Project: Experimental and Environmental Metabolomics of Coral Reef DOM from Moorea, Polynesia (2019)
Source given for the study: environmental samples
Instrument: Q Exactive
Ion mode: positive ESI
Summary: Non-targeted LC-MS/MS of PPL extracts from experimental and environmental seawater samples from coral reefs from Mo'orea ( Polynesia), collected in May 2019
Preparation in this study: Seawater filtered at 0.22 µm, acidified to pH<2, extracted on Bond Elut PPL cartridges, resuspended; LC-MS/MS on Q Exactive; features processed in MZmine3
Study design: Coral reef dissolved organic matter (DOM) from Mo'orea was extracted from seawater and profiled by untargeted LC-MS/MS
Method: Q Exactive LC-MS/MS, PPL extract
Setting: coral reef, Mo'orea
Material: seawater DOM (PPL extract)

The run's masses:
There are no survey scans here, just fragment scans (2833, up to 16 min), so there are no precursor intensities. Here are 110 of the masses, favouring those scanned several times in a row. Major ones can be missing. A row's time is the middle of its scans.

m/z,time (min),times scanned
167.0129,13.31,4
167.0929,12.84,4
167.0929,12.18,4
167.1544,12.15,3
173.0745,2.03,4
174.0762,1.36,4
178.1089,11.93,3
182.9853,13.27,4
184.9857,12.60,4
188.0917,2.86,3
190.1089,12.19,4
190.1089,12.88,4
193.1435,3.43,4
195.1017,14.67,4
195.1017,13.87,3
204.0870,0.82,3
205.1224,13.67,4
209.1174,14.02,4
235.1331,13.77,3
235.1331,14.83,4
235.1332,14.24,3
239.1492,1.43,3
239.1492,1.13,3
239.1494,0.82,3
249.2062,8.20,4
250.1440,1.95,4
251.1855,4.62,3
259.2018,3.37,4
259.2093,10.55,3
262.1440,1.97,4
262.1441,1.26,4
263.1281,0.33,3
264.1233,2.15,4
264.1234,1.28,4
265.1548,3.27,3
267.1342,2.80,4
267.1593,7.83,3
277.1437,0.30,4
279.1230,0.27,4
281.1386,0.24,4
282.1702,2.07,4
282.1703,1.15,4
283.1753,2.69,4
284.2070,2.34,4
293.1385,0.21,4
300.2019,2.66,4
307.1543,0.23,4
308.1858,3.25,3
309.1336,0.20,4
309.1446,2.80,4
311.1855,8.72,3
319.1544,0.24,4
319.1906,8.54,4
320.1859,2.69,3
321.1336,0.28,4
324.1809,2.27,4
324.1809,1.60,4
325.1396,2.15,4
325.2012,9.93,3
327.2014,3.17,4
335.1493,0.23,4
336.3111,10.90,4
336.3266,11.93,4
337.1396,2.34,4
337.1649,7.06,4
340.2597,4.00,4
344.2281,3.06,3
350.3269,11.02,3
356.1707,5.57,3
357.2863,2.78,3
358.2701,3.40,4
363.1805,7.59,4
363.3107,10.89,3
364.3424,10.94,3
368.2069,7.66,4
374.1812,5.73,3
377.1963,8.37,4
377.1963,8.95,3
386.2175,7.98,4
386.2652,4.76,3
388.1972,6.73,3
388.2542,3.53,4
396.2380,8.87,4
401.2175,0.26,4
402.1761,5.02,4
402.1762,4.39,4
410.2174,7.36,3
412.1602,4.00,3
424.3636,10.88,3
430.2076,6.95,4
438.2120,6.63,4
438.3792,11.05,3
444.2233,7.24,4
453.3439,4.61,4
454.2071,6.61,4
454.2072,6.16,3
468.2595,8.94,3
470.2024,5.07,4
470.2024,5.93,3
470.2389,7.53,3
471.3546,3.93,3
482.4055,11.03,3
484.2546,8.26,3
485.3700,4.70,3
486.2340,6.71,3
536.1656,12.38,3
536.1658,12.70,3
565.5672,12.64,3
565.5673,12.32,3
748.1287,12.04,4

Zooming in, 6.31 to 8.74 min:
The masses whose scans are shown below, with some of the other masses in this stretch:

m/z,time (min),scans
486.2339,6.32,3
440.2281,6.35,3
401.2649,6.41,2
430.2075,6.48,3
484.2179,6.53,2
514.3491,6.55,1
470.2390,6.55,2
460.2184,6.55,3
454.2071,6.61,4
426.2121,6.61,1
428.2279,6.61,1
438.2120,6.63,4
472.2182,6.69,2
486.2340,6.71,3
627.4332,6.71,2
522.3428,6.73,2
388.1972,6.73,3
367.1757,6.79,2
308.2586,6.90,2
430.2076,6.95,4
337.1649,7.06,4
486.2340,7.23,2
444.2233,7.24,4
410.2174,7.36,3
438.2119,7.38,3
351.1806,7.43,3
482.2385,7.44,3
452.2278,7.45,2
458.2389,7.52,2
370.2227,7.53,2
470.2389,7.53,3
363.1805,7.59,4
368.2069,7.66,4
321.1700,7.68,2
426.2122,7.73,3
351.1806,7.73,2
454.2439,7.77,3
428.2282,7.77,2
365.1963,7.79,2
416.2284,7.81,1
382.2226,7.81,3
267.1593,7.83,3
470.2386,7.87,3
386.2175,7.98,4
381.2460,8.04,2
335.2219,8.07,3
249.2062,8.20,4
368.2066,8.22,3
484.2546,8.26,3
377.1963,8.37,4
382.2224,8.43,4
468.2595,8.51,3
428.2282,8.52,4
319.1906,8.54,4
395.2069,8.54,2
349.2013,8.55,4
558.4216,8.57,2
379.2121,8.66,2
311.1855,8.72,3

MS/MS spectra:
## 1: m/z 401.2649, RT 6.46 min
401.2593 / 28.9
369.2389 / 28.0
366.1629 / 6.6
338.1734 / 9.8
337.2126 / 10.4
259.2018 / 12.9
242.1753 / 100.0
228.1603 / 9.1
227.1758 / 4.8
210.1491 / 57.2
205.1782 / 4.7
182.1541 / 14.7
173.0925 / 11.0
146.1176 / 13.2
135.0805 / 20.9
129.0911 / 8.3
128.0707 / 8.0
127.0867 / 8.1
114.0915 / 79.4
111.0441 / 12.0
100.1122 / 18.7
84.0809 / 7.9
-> Tentatively COC(=O)CCCCCNC(=O)CCCCC(=O)NCCCCCC(=O)OC or a related isomer (C20H36N2O6, [M+H]+). (p = 0.51). Likely class: Fatty Acyls.
Peaks:
m/z 84.0809 C5H10N+
m/z 100.1122 C6H14N+
m/z 111.0441 C6H7O2+
m/z 114.0915 C6H12NO+
m/z 127.0867 C6H11N2O+
m/z 128.0707 C6H10NO2+
m/z 129.0911 C7H13O2+
m/z 135.0805 C9H11O+
m/z 146.1176 C7H16NO2+
m/z 173.0925 C7H13N2O3+
m/z 182.1541 C11H20NO+
m/z 210.1491 C12H20NO2+
m/z 227.1758 C12H23N2O2+
m/z 228.1603 C12H22NO3+
m/z 242.1753 C13H24NO3+
m/z 259.2018 C13H27N2O3+
m/z 337.2126 C18H29N2O4+
m/z 369.2389 C19H33N2O5+ (loss of CH4O)

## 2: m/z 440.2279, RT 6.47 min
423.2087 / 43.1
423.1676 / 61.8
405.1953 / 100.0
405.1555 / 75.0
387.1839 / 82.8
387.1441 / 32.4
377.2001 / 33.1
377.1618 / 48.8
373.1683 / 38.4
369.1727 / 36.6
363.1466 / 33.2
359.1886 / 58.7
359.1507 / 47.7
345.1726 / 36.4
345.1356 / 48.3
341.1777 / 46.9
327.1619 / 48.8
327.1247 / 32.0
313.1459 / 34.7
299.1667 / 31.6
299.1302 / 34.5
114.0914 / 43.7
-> Composition C22H34NO8+; not identified further. A better scan would help confirm this.

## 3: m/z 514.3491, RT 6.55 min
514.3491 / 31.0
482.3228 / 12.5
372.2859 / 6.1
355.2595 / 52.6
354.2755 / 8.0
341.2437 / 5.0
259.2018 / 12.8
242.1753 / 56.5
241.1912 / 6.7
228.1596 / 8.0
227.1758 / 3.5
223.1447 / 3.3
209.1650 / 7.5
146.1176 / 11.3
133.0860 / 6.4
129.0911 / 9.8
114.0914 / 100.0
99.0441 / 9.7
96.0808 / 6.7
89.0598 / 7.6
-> Likely COC(=O)CCCCCNC(=O)CCCCCNC(=O)CCCCCNC(=O)CCCCC(=O)OC (C26H47N3O7, [M+H]+). (p = 0.73). Likely class: Fatty Acyls.
Peaks:
m/z 96.0808 C6H10N+
m/z 99.0441 C5H7O2+
m/z 114.0914 C6H12NO+
m/z 129.0911 C7H13O2+
m/z 146.1176 C7H16NO2+
m/z 209.1650 C12H21N2O+
m/z 228.1596 C12H22NO3+
m/z 241.1912 C13H25N2O2+
m/z 242.1753 C13H24NO3+
m/z 259.2018 C13H27N2O3+
m/z 341.2437 C18H33N2O4+
m/z 354.2755 C19H36N3O3+
m/z 355.2595 C19H35N2O4+
m/z 372.2859 C19H38N3O4+
m/z 482.3228 C25H44N3O6+ (loss of CH4O)
m/z 514.3491 precursor
Structure candidates for C26H47N3O7 [M+H]+, most likely first:
COC(=O)CCCCCNC(=O)CCCCCNC(=O)CCCCCNC(=O)CCCCC(=O)OC, p=0.73
none of these, p=0.27

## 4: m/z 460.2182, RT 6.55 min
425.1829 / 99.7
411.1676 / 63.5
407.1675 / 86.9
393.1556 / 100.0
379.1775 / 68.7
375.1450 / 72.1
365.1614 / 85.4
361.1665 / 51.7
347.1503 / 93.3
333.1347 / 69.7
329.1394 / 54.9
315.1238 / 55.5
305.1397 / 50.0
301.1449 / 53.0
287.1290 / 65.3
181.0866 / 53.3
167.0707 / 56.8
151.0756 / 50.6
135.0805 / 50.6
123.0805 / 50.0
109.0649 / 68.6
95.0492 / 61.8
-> Ion C21H34NO10+, likely [M+NH4]+ of C21H30O10; structure open. (p = 0.82).
Peaks:
m/z 95.0492 C6H7O+
m/z 109.0649 C7H9O+
m/z 123.0805 C8H11O+
m/z 135.0805 C9H11O+
m/z 151.0756 C9H11O2+
m/z 167.0707 C9H11O3+
m/z 181.0866 C10H13O3+
m/z 301.1449 C18H21O4+
m/z 315.1238 C18H19O5+
m/z 329.1394 C19H21O5+
m/z 333.1347 C18H21O6+
m/z 347.1503 C19H23O6+
m/z 375.1450 C20H23O7+
m/z 393.1556 C20H25O8+

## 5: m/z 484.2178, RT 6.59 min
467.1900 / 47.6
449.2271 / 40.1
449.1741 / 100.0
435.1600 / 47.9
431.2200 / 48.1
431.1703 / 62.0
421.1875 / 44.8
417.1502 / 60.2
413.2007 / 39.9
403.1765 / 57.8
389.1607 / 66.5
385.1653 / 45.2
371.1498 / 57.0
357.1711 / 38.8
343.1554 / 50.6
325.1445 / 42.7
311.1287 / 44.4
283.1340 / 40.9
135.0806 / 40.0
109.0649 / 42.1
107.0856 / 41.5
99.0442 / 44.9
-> Ion C23H34NO10+, likely [M+NH4]+ of C23H30O10; structure open. (p = 0.94).
Peaks:
m/z 99.0442 C5H7O2+
m/z 107.0856 C8H11+
m/z 109.0649 C7H9O+
m/z 135.0806 C9H11O+
m/z 325.1445 C20H21O4+
m/z 343.1554 C20H23O5+
m/z 357.1711 C21H25O5+
m/z 371.1498 C21H23O6+
m/z 385.1653 C22H25O6+
m/z 389.1607 C21H25O7+
m/z 403.1765 C22H27O7+
m/z 421.1875 C22H29O8+ (loss of CH5NO2)
m/z 431.1703 C23H27O8+ (loss of 2 H2O + NH3)
m/z 467.1900 C23H31O10+ (loss of NH3)

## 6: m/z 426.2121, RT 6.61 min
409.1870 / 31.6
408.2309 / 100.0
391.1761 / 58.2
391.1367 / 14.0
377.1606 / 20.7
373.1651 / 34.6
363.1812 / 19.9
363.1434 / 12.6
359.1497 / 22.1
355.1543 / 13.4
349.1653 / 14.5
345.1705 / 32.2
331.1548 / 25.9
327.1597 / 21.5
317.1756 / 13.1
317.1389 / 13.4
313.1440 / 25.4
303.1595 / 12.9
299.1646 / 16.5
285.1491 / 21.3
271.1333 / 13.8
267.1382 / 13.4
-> Ion C21H32NO8+, likely [M+NH4]+ of C21H28O8; structure open. (p = 0.99).
Peaks:
m/z 267.1382 C18H19O2+
m/z 285.1491 C18H21O3+
m/z 299.1646 C19H23O3+
m/z 303.1595 C18H23O4+
m/z 313.1440 C19H21O4+
m/z 317.1389 C18H21O5+
m/z 317.1756 C19H25O4+
m/z 327.1597 C20H23O4+
m/z 331.1548 C19H23O5+
m/z 345.1705 C20H25O5+
m/z 349.1653 C19H25O6+ (loss of C2H7NO2)
m/z 355.1543 C21H23O5+
m/z 359.1497 C20H23O6+
m/z 363.1434 C19H23O7+
m/z 363.1812 C20H27O6+ (loss of CH5NO2)
m/z 373.1651 C21H25O6+ (loss of 2 H2O + NH3)
m/z 377.1606 C20H25O7+
m/z 391.1761 C21H27O7+ (loss of H2O + NH3)
m/z 409.1870 C21H29O8+ (loss of NH3)

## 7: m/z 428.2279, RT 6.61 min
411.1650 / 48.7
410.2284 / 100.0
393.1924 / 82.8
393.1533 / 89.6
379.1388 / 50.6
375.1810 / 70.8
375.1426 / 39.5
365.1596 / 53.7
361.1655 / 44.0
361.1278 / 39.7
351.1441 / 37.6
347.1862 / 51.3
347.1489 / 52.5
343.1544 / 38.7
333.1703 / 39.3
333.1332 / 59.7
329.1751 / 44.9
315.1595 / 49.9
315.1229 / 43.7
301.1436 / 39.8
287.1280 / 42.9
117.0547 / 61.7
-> Composition C21H34NO8+; not identified further. This ion alone may not settle the call. (p = 0.98).
Peaks:
m/z 117.0547 C5H9O3+
m/z 301.1436 C18H21O4+
m/z 315.1229 C18H19O5+
m/z 315.1595 C19H23O4+
m/z 329.1751 C20H25O4+
m/z 333.1332 C18H21O6+
m/z 333.1703 C19H25O5+
m/z 343.1544 C20H23O5+
m/z 347.1489 C19H23O6+
m/z 347.1862 C20H27O5+
m/z 351.1441 C18H23O7+
m/z 361.1655 C20H25O6+
m/z 365.1596 C19H25O7+
m/z 375.1810 C21H27O6+ (loss of 2 H2O + NH3)
m/z 393.1924 C21H29O7+ (loss of H2O + NH3)

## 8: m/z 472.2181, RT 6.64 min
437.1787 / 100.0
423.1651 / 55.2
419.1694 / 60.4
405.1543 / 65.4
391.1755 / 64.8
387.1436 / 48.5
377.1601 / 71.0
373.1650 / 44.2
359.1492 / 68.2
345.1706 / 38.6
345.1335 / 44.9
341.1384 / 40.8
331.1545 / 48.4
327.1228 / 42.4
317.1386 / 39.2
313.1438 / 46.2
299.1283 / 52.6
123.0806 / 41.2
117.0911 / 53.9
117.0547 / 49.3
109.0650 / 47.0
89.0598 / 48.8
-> Ion C22H34NO10+, likely [M+NH4]+ of C22H30O10; structure open. (p = 0.95).
Peaks:
m/z 89.0598 C4H9O2+
m/z 109.0650 C7H9O+
m/z 117.0547 C5H9O3+
m/z 117.0911 C6H13O2+
m/z 123.0806 C8H11O+
m/z 313.1438 C19H21O4+
m/z 327.1228 C19H19O5+
m/z 331.1545 C19H23O5+
m/z 341.1384 C20H21O5+
m/z 345.1335 C19H21O6+
m/z 345.1706 C20H25O5+
m/z 359.1492 C20H23O6+
m/z 373.1650 C21H25O6+
m/z 377.1601 C20H25O7+
m/z 387.1436 C21H23O7+
m/z 391.1755 C21H27O7+
m/z 405.1543 C21H25O8+
m/z 419.1694 C22H27O8+ (loss of 2 H2O + NH3)
m/z 423.1651 C21H27O9+

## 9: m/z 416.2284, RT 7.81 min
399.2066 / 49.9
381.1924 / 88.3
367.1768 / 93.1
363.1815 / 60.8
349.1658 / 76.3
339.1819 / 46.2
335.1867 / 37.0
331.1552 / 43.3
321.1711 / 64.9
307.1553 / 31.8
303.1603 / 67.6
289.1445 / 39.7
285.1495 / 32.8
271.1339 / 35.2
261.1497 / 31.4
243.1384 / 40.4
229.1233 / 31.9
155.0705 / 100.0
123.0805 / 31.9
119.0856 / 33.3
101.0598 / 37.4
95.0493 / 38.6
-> Ion C20H34NO8+, likely [M+NH4]+ of C20H30O8; structure open. (p = 0.99).
Peaks:
m/z 95.0493 C6H7O+
m/z 101.0598 C5H9O2+
m/z 119.0856 C9H11+
m/z 123.0805 C8H11O+
m/z 155.0705 C8H11O3+
m/z 271.1339 C17H19O3+
m/z 285.1495 C18H21O3+
m/z 289.1445 C17H21O4+
m/z 303.1603 C18H23O4+
m/z 307.1553 C17H23O5+
m/z 321.1711 C18H25O5+
m/z 331.1552 C19H23O5+
m/z 335.1867 C19H27O5+
m/z 349.1658 C19H25O6+
m/z 363.1815 C20H27O6+ (loss of 2 H2O + NH3)
m/z 367.1768 C19H27O7+
m/z 381.1924 C20H29O7+ (loss of H2O + NH3)

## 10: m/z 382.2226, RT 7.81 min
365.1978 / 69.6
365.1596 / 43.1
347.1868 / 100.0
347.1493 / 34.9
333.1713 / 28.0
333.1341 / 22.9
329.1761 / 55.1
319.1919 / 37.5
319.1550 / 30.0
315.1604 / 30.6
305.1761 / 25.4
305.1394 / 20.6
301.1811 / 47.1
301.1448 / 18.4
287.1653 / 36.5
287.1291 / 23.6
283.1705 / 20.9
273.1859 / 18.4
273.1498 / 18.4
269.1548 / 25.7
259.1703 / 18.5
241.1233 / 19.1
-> Ion C20H32NO6+, likely [M+NH4]+ of C20H28O6; structure open. (p = 0.97).
Peaks:
m/z 259.1703 C17H23O2+
m/z 269.1548 C18H21O2+
m/z 273.1498 C17H21O3+
m/z 273.1859 C18H25O2+
m/z 283.1705 C19H23O2+
m/z 287.1291 C17H19O4+
m/z 287.1653 C18H23O3+
m/z 301.1448 C18H21O4+
m/z 301.1811 C19H25O3+
m/z 305.1394 C17H21O5+
m/z 305.1761 C18H25O4+ (loss of C2H7NO2)
m/z 315.1604 C19H23O4+
m/z 319.1550 C18H23O5+
m/z 319.1919 C19H27O4+ (loss of CH5NO2)
m/z 329.1761 C20H25O4+ (loss of 2 H2O + NH3)
m/z 333.1713 C19H25O5+
m/z 347.1868 C20H27O5+ (loss of H2O + NH3)

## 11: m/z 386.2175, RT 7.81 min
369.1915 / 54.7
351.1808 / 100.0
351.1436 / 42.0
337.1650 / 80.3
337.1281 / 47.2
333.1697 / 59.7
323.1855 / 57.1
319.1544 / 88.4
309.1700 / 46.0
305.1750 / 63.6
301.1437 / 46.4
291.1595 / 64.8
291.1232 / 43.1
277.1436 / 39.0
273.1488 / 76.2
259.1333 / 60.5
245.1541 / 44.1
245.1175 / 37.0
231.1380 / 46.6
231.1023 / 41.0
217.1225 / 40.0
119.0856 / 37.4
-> Ion C19H32NO7+, likely [M+NH4]+ of C19H28O7; structure open. (p = 0.99).
Peaks:
m/z 119.0856 C9H11+
m/z 245.1541 C16H21O2+
m/z 259.1333 C16H19O3+
m/z 273.1488 C17H21O3+
m/z 277.1436 C16H21O4+
m/z 291.1232 C16H19O5+
m/z 291.1595 C17H23O4+
m/z 301.1437 C18H21O4+
m/z 305.1750 C18H25O4+
m/z 309.1700 C17H25O5+ (loss of C2H7NO2)
m/z 319.1544 C18H23O5+
m/z 323.1855 C18H27O5+ (loss of CH5NO2)
m/z 333.1697 C19H25O5+ (loss of 2 H2O + NH3)
m/z 337.1650 C18H25O6+
m/z 351.1808 C19H27O6+ (loss of H2O + NH3)
m/z 369.1915 C19H29O7+ (loss of NH3)

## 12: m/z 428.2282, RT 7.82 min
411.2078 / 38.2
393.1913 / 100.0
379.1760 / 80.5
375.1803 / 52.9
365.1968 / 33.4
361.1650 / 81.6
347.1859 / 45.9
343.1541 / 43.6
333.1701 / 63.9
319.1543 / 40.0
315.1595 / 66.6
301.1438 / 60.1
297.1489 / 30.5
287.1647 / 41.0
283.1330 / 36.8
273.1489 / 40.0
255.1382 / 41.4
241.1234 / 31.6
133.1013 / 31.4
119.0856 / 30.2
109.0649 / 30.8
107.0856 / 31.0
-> Ion C21H34NO8+, likely [M+NH4]+ of C21H30O8; structure open. (p = 0.99).
Peaks:
m/z 107.0856 C8H11+
m/z 109.0649 C7H9O+
m/z 119.0856 C9H11+
m/z 133.1013 C10H13+
m/z 283.1330 C18H19O3+
m/z 287.1647 C18H23O3+
m/z 297.1489 C19H21O3+
m/z 301.1438 C18H21O4+
m/z 315.1595 C19H23O4+
m/z 319.1543 C18H23O5+
m/z 333.1701 C19H25O5+
m/z 343.1541 C20H23O5+
m/z 347.1859 C20H27O5+
m/z 361.1650 C20H25O6+
m/z 365.1968 C20H29O6+ (loss of CH5NO2)
m/z 375.1803 C21H27O6+ (loss of 2 H2O + NH3)
m/z 379.1760 C20H27O7+
m/z 393.1913 C21H29O7+ (loss of H2O + NH3)

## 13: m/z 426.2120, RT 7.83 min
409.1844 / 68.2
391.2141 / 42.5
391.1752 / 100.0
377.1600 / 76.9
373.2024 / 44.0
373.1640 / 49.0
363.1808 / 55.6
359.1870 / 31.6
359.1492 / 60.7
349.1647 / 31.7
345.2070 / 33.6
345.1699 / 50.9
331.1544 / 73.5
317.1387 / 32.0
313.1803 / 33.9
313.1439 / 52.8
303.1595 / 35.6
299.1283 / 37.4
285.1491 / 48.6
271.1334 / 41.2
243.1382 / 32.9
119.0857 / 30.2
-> Ion C21H32NO8+, likely [M+NH4]+ of C21H28O8; structure open. (p = 0.99).
Peaks:
m/z 119.0857 C9H11+
m/z 243.1382 C16H19O2+
m/z 285.1491 C18H21O3+
m/z 299.1283 C18H19O4+
m/z 303.1595 C18H23O4+
m/z 313.1439 C19H21O4+
m/z 313.1803 C20H25O3+
m/z 317.1387 C18H21O5+
m/z 331.1544 C19H23O5+
m/z 345.1699 C20H25O5+
m/z 349.1647 C19H25O6+ (loss of C2H7NO2)
m/z 359.1492 C20H23O6+
m/z 363.1808 C20H27O6+ (loss of CH5NO2)
m/z 373.1640 C21H25O6+ (loss of 2 H2O + NH3)
m/z 377.1600 C20H25O7+
m/z 391.1752 C21H27O7+ (loss of H2O + NH3)

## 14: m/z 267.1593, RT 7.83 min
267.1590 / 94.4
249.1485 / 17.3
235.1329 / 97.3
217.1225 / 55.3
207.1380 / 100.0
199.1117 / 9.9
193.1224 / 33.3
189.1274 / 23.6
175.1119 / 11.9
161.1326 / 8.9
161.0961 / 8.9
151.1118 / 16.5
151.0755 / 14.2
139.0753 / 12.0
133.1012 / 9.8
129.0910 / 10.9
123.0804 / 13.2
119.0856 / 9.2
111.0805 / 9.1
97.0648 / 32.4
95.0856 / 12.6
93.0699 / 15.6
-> Level 3: related to the [M+H]+ ion of Methyl jasmonate, CCC=CCC1C(=O)CCC1CC(=O)OC, with +C2H2O (+42.0106 Da). That gives C15H22O4 ([M+H]+). Treat the relationship as a lead only.
Peaks:
m/z 93.0699 C7H9+
m/z 95.0856 C7H11+
m/z 97.0648 C6H9O+
m/z 111.0805 C7H11O+
m/z 119.0856 C9H11+
m/z 123.0804 C8H11O+
m/z 133.1012 C10H13+
m/z 139.0753 C8H11O2+
m/z 151.0755 C9H11O2+
m/z 151.1118 C10H15O+
m/z 161.0961 C11H13O+
m/z 161.1326 C12H17+
m/z 175.1119 C12H15O+ (loss of C3H8O3)
m/z 189.1274 C13H17O+ (loss of C2H6O3)
m/z 193.1224 C12H17O2+ (loss of C3H6O2)
m/z 207.1380 C13H19O2+ (loss of C2H4O2)
m/z 217.1225 C14H17O2+
m/z 235.1329 C14H19O3+ (loss of CH4O)
m/z 249.1485 C15H21O3+ (loss of H2O)
m/z 267.1590 precursor

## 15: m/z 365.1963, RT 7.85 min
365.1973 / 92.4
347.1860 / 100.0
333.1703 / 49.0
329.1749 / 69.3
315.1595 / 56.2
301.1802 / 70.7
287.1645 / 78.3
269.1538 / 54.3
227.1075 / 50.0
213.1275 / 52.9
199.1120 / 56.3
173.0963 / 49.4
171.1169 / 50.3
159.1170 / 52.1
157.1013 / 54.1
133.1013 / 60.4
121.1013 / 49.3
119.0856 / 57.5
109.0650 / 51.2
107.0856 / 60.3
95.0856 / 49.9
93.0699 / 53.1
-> Composition C20H29O6+; not identified further. (p = 1.00).
Peaks:
m/z 93.0699 C7H9+
m/z 95.0856 C7H11+
m/z 107.0856 C8H11+
m/z 109.0650 C7H9O+
m/z 119.0856 C9H11+
m/z 121.1013 C9H13+
m/z 133.1013 C10H13+
m/z 157.1013 C12H13+
m/z 159.1170 C12H15+
m/z 171.1169 C13H15+
m/z 173.0963 C12H13O+
m/z 199.1120 C14H15O+
m/z 213.1275 C15H17O+
m/z 269.1538 C18H21O2+
m/z 287.1645 C18H23O3+ (loss of C2H6O3)
m/z 301.1802 C19H25O3+ (loss of CH2O2 + H2O)
m/z 315.1595 C19H23O4+
m/z 329.1749 C20H25O4+ (loss of 2 H2O)
m/z 333.1703 C19H25O5+ (loss of CH4O)
m/z 347.1860 C20H27O5+ (loss of H2O)
m/z 365.1973 precursor

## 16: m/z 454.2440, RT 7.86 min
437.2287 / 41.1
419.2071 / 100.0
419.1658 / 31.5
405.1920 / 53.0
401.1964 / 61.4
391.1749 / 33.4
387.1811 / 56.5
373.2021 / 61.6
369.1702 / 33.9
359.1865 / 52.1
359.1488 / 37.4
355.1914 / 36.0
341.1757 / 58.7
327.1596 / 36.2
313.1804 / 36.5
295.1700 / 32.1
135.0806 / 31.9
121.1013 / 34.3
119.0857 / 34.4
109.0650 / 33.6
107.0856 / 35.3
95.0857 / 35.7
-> Composition C23H36NO8+; not identified further. (p = 1.00).
Peaks:
m/z 95.0857 C7H11+
m/z 107.0856 C8H11+
m/z 109.0650 C7H9O+
m/z 119.0857 C9H11+
m/z 121.1013 C9H13+
m/z 135.0806 C9H11O+
m/z 295.1700 C20H23O2+
m/z 313.1804 C20H25O3+
m/z 327.1596 C20H23O4+
m/z 341.1757 C21H25O4+
m/z 355.1914 C22H27O4+
m/z 359.1488 C20H23O6+
m/z 359.1865 C21H27O5+
m/z 369.1702 C22H25O5+
m/z 373.2021 C22H29O5+
m/z 387.1811 C22H27O6+
m/z 391.1749 C21H27O7+
m/z 401.1964 C23H29O6+ (loss of 2 H2O + NH3)
m/z 405.1920 C22H29O7+
m/z 419.2071 C23H31O7+ (loss of H2O + NH3)

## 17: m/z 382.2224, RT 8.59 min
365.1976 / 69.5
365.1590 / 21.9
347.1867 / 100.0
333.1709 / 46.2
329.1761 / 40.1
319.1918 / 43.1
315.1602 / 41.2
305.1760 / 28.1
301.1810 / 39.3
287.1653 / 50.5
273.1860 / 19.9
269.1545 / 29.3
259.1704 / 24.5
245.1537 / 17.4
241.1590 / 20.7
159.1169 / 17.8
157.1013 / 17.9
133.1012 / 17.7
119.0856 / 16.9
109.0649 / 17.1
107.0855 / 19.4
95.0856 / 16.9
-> Ion C20H32NO6+, likely [M+NH4]+ of C20H28O6; structure open. (p = 0.99).
Peaks:
m/z 95.0856 C7H11+
m/z 107.0855 C8H11+
m/z 109.0649 C7H9O+
m/z 119.0856 C9H11+
m/z 133.1012 C10H13+
m/z 157.1013 C12H13+
m/z 159.1169 C12H15+
m/z 241.1590 C17H21O+
m/z 245.1537 C16H21O2+
m/z 259.1704 C17H23O2+
m/z 269.1545 C18H21O2+
m/z 273.1860 C18H25O2+
m/z 287.1653 C18H23O3+
m/z 301.1810 C19H25O3+
m/z 305.1760 C18H25O4+ (loss of C2H7NO2)
m/z 315.1602 C19H23O4+
m/z 319.1918 C19H27O4+ (loss of CH5NO2)
m/z 329.1761 C20H25O4+ (loss of 2 H2O + NH3)
m/z 333.1709 C19H25O5+
m/z 347.1867 C20H27O5+ (loss of H2O + NH3)
m/z 365.1976 C20H29O6+ (loss of NH3)

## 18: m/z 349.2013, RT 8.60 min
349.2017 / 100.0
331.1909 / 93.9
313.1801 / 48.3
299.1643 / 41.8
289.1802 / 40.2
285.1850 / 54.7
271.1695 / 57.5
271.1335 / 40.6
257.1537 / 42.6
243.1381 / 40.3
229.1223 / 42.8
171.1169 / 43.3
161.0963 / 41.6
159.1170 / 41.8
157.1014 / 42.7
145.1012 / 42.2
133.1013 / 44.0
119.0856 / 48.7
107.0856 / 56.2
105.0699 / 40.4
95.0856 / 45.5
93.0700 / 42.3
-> Composition C20H29O5+; not identified further. (p = 1.00).
Peaks:
m/z 93.0700 C7H9+
m/z 95.0856 C7H11+
m/z 105.0699 C8H9+
m/z 107.0856 C8H11+
m/z 119.0856 C9H11+
m/z 133.1013 C10H13+
m/z 145.1012 C11H13+
m/z 157.1014 C12H13+
m/z 159.1170 C12H15+
m/z 161.0963 C11H13O+
m/z 171.1169 C13H15+
m/z 229.1223 C15H17O2+
m/z 243.1381 C16H19O2+
m/z 257.1537 C17H21O2+ (loss of C3H8O3)
m/z 271.1335 C17H19O3+
m/z 271.1695 C18H23O2+ (loss of C2H6O3)
m/z 285.1850 C19H25O2+ (loss of CH2O2 + H2O)
m/z 289.1802 C18H25O3+ (loss of C2H4O2)
m/z 299.1643 C19H23O3+
m/z 313.1801 C20H25O3+ (loss of 2 H2O)
m/z 331.1909 C20H27O4+ (loss of H2O)
m/z 349.2017 precursor

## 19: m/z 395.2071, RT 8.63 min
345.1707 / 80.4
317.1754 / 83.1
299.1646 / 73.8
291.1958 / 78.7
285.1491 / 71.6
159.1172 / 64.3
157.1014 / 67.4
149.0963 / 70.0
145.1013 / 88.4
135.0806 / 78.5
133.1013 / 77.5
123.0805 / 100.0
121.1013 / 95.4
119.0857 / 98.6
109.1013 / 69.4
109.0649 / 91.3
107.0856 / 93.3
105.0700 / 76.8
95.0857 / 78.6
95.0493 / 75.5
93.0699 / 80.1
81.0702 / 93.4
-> Tentative composition C21H31O7+. (p = 0.53).
Peaks:
m/z 81.0702 C6H9+
m/z 93.0699 C7H9+
m/z 95.0493 C6H7O+
m/z 95.0857 C7H11+
m/z 105.0700 C8H9+
m/z 107.0856 C8H11+
m/z 109.0649 C7H9O+
m/z 109.1013 C8H13+
m/z 119.0857 C9H11+
m/z 121.1013 C9H13+
m/z 123.0805 C8H11O+
m/z 133.1013 C10H13+
m/z 135.0806 C9H11O+
m/z 145.1013 C11H13+
m/z 149.0963 C10H13O+
m/z 157.1014 C12H13+
m/z 159.1172 C12H15+
m/z 285.1491 C18H21O3+
m/z 291.1958 C18H27O3+
m/z 299.1646 C19H23O3+
m/z 317.1754 C19H25O4+ (loss of C2H6O3)
m/z 345.1707 C20H25O5+

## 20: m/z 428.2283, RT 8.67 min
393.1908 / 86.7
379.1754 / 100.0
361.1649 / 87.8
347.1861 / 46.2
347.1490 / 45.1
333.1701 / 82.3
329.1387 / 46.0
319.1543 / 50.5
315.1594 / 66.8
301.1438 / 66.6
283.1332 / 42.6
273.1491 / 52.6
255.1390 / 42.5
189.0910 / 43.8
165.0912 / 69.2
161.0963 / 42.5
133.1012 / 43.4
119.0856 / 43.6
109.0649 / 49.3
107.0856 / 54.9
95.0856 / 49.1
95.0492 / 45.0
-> Ion C21H34NO8+, likely [M+NH4]+ of C21H30O8; structure open. (p = 0.94).
Peaks:
m/z 95.0492 C6H7O+
m/z 95.0856 C7H11+
m/z 107.0856 C8H11+
m/z 109.0649 C7H9O+
m/z 119.0856 C9H11+
m/z 133.1012 C10H13+
m/z 161.0963 C11H13O+
m/z 165.0912 C10H13O2+
m/z 189.0910 C12H13O2+
m/z 283.1332 C18H19O3+
m/z 301.1438 C18H21O4+
m/z 315.1594 C19H23O4+
m/z 319.1543 C18H23O5+
m/z 329.1387 C19H21O5+
m/z 333.1701 C19H25O5+
m/z 347.1490 C19H23O6+
m/z 347.1861 C20H27O5+
m/z 361.1649 C20H25O6+
m/z 379.1754 C20H27O7+
m/z 393.1908 C21H29O7+ (loss of H2O + NH3)

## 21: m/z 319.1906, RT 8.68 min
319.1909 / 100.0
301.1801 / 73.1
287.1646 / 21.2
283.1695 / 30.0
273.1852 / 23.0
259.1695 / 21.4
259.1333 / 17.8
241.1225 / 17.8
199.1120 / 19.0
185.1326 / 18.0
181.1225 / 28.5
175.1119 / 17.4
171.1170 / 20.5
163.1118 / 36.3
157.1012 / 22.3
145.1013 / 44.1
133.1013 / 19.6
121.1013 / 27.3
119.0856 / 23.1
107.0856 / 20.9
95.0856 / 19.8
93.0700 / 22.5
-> Composition C19H27O4+; not identified further. (p = 1.00).
Peaks:
m/z 93.0700 C7H9+
m/z 95.0856 C7H11+
m/z 107.0856 C8H11+
m/z 119.0856 C9H11+
m/z 121.1013 C9H13+
m/z 133.1013 C10H13+
m/z 145.1013 C11H13+
m/z 157.1012 C12H13+
m/z 163.1118 C11H15O+
m/z 171.1170 C13H15+
m/z 175.1119 C12H15O+
m/z 181.1225 C11H17O2+
m/z 185.1326 C14H17+
m/z 199.1120 C14H15O+
m/z 241.1225 C16H17O2+
m/z 259.1333 C16H19O3+ (loss of C3H8O)
m/z 259.1695 C17H23O2+ (loss of C2H4O2)
m/z 273.1852 C18H25O2+ (loss of CH2O2)
m/z 283.1695 C19H23O2+ (loss of 2 H2O)
m/z 287.1646 C18H23O3+ (loss of CH4O)
m/z 301.1801 C19H25O3+ (loss of H2O)
m/z 319.1909 precursor

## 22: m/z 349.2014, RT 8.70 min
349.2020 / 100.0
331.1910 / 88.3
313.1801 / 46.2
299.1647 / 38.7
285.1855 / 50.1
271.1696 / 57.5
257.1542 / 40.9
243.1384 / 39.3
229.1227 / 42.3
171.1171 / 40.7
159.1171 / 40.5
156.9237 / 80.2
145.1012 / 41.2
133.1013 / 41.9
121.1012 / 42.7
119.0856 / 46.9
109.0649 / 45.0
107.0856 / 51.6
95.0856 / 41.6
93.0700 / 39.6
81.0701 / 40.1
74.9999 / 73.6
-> Composition C20H29O5+; not identified further. (p = 1.00).
Peaks:
m/z 81.0701 C6H9+
m/z 93.0700 C7H9+
m/z 95.0856 C7H11+
m/z 107.0856 C8H11+
m/z 109.0649 C7H9O+
m/z 119.0856 C9H11+
m/z 121.1012 C9H13+
m/z 133.1013 C10H13+
m/z 145.1012 C11H13+
m/z 159.1171 C12H15+
m/z 171.1171 C13H15+
m/z 229.1227 C15H17O2+
m/z 243.1384 C16H19O2+
m/z 257.1542 C17H21O2+ (loss of C3H8O3)
m/z 271.1696 C18H23O2+ (loss of C2H6O3)
m/z 285.1855 C19H25O2+ (loss of CH2O2 + H2O)
m/z 299.1647 C19H23O3+
m/z 313.1801 C20H25O3+ (loss of 2 H2O)
m/z 331.1910 C20H27O4+ (loss of H2O)
m/z 349.2020 precursor
Structure candidates for C20H28O5 [M+H]+, most likely first:
Tricholomalide A, C=C1COC2C3C(=O)CC(C(C)C)C3(C)CC3OC(=O)CC3(C)C12O, p=0.08
CC(C)C12C=C3C(O)CC4C5(C)CCC(OC5=O)C4(C)C3(CC1)OO2, p=0.05
none of these, p=0.87

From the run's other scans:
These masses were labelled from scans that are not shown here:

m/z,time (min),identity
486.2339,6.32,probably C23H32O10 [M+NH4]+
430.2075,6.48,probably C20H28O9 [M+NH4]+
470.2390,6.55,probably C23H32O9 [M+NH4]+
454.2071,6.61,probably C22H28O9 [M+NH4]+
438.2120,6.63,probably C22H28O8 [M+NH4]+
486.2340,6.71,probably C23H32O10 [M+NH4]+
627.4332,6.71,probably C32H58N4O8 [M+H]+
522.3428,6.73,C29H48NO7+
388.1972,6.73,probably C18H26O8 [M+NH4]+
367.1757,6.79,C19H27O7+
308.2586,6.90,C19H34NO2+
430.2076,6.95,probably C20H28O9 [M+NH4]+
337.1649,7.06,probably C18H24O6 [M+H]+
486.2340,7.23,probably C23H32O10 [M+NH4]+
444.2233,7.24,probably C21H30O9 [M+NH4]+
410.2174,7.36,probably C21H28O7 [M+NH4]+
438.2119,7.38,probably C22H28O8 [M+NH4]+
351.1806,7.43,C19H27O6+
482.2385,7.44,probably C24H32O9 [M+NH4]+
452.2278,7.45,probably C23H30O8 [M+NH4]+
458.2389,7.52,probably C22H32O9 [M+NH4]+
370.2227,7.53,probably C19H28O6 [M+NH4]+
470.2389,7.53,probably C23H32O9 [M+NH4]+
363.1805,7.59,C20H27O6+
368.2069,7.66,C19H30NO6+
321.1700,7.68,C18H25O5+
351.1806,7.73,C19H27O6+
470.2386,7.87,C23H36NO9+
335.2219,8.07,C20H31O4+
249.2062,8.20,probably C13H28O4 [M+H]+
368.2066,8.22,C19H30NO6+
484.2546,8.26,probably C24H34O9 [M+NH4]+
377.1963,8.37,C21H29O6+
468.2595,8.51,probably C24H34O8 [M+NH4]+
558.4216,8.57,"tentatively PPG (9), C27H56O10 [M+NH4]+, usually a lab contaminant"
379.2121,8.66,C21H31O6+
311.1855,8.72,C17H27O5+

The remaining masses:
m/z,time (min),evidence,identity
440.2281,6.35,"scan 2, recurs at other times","probably C22H34NO8+ (perhaps background, or a peak's tail)"
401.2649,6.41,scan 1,"tentatively COC(=O)CCCCCNC(=O)CCCCC(=O)NCCCCCC(=O)OC or an isomer, C20H36N2O6 [M+H]+, usually a lab contaminant"
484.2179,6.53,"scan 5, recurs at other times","probably C23H30O10 [M+NH4]+ (perhaps background, or a peak's tail)"
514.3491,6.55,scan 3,"likely COC(=O)CCCCCNC(=O)CCCCCNC(=O)CCCCCNC(=O)CCCCC(=O)OC, C26H47N3O7 [M+H]+, usually a lab contaminant"
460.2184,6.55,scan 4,probably C21H30O10 [M+NH4]+
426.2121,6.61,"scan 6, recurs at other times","probably C21H28O8 [M+NH4]+ (perhaps background, or a peak's tail)"
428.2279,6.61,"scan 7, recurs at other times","probably C21H34NO8+ (perhaps background, or a peak's tail)"
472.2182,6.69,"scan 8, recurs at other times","probably C22H30O10 [M+NH4]+ (perhaps background, or a peak's tail)"
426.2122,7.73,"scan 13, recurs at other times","probably C21H28O8 [M+NH4]+ (perhaps background, or a peak's tail)"
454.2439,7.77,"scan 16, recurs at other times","C23H36NO8+ (perhaps background, or a peak's tail)"
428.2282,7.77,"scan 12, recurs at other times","probably C21H30O8 [M+NH4]+ (perhaps background, or a peak's tail)"
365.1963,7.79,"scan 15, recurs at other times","C20H29O6+ (perhaps background, or a peak's tail)"
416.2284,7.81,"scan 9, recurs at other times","probably C20H30O8 [M+NH4]+ (perhaps background, or a peak's tail)"
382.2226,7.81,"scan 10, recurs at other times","probably C20H28O6 [M+NH4]+ (perhaps background, or a peak's tail)"
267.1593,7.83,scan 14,probably C15H22O4 [M+H]+
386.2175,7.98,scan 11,probably C19H28O7 [M+NH4]+
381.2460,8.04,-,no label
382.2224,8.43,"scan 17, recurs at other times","probably C20H28O6 [M+NH4]+ (perhaps background, or a peak's tail)"
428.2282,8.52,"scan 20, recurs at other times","probably C21H30O8 [M+NH4]+ (perhaps background, or a peak's tail)"
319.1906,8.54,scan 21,C19H27O4+
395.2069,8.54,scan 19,tentatively C21H31O7+
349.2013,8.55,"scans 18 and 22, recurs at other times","C20H29O5+ (perhaps background, or a peak's tail)"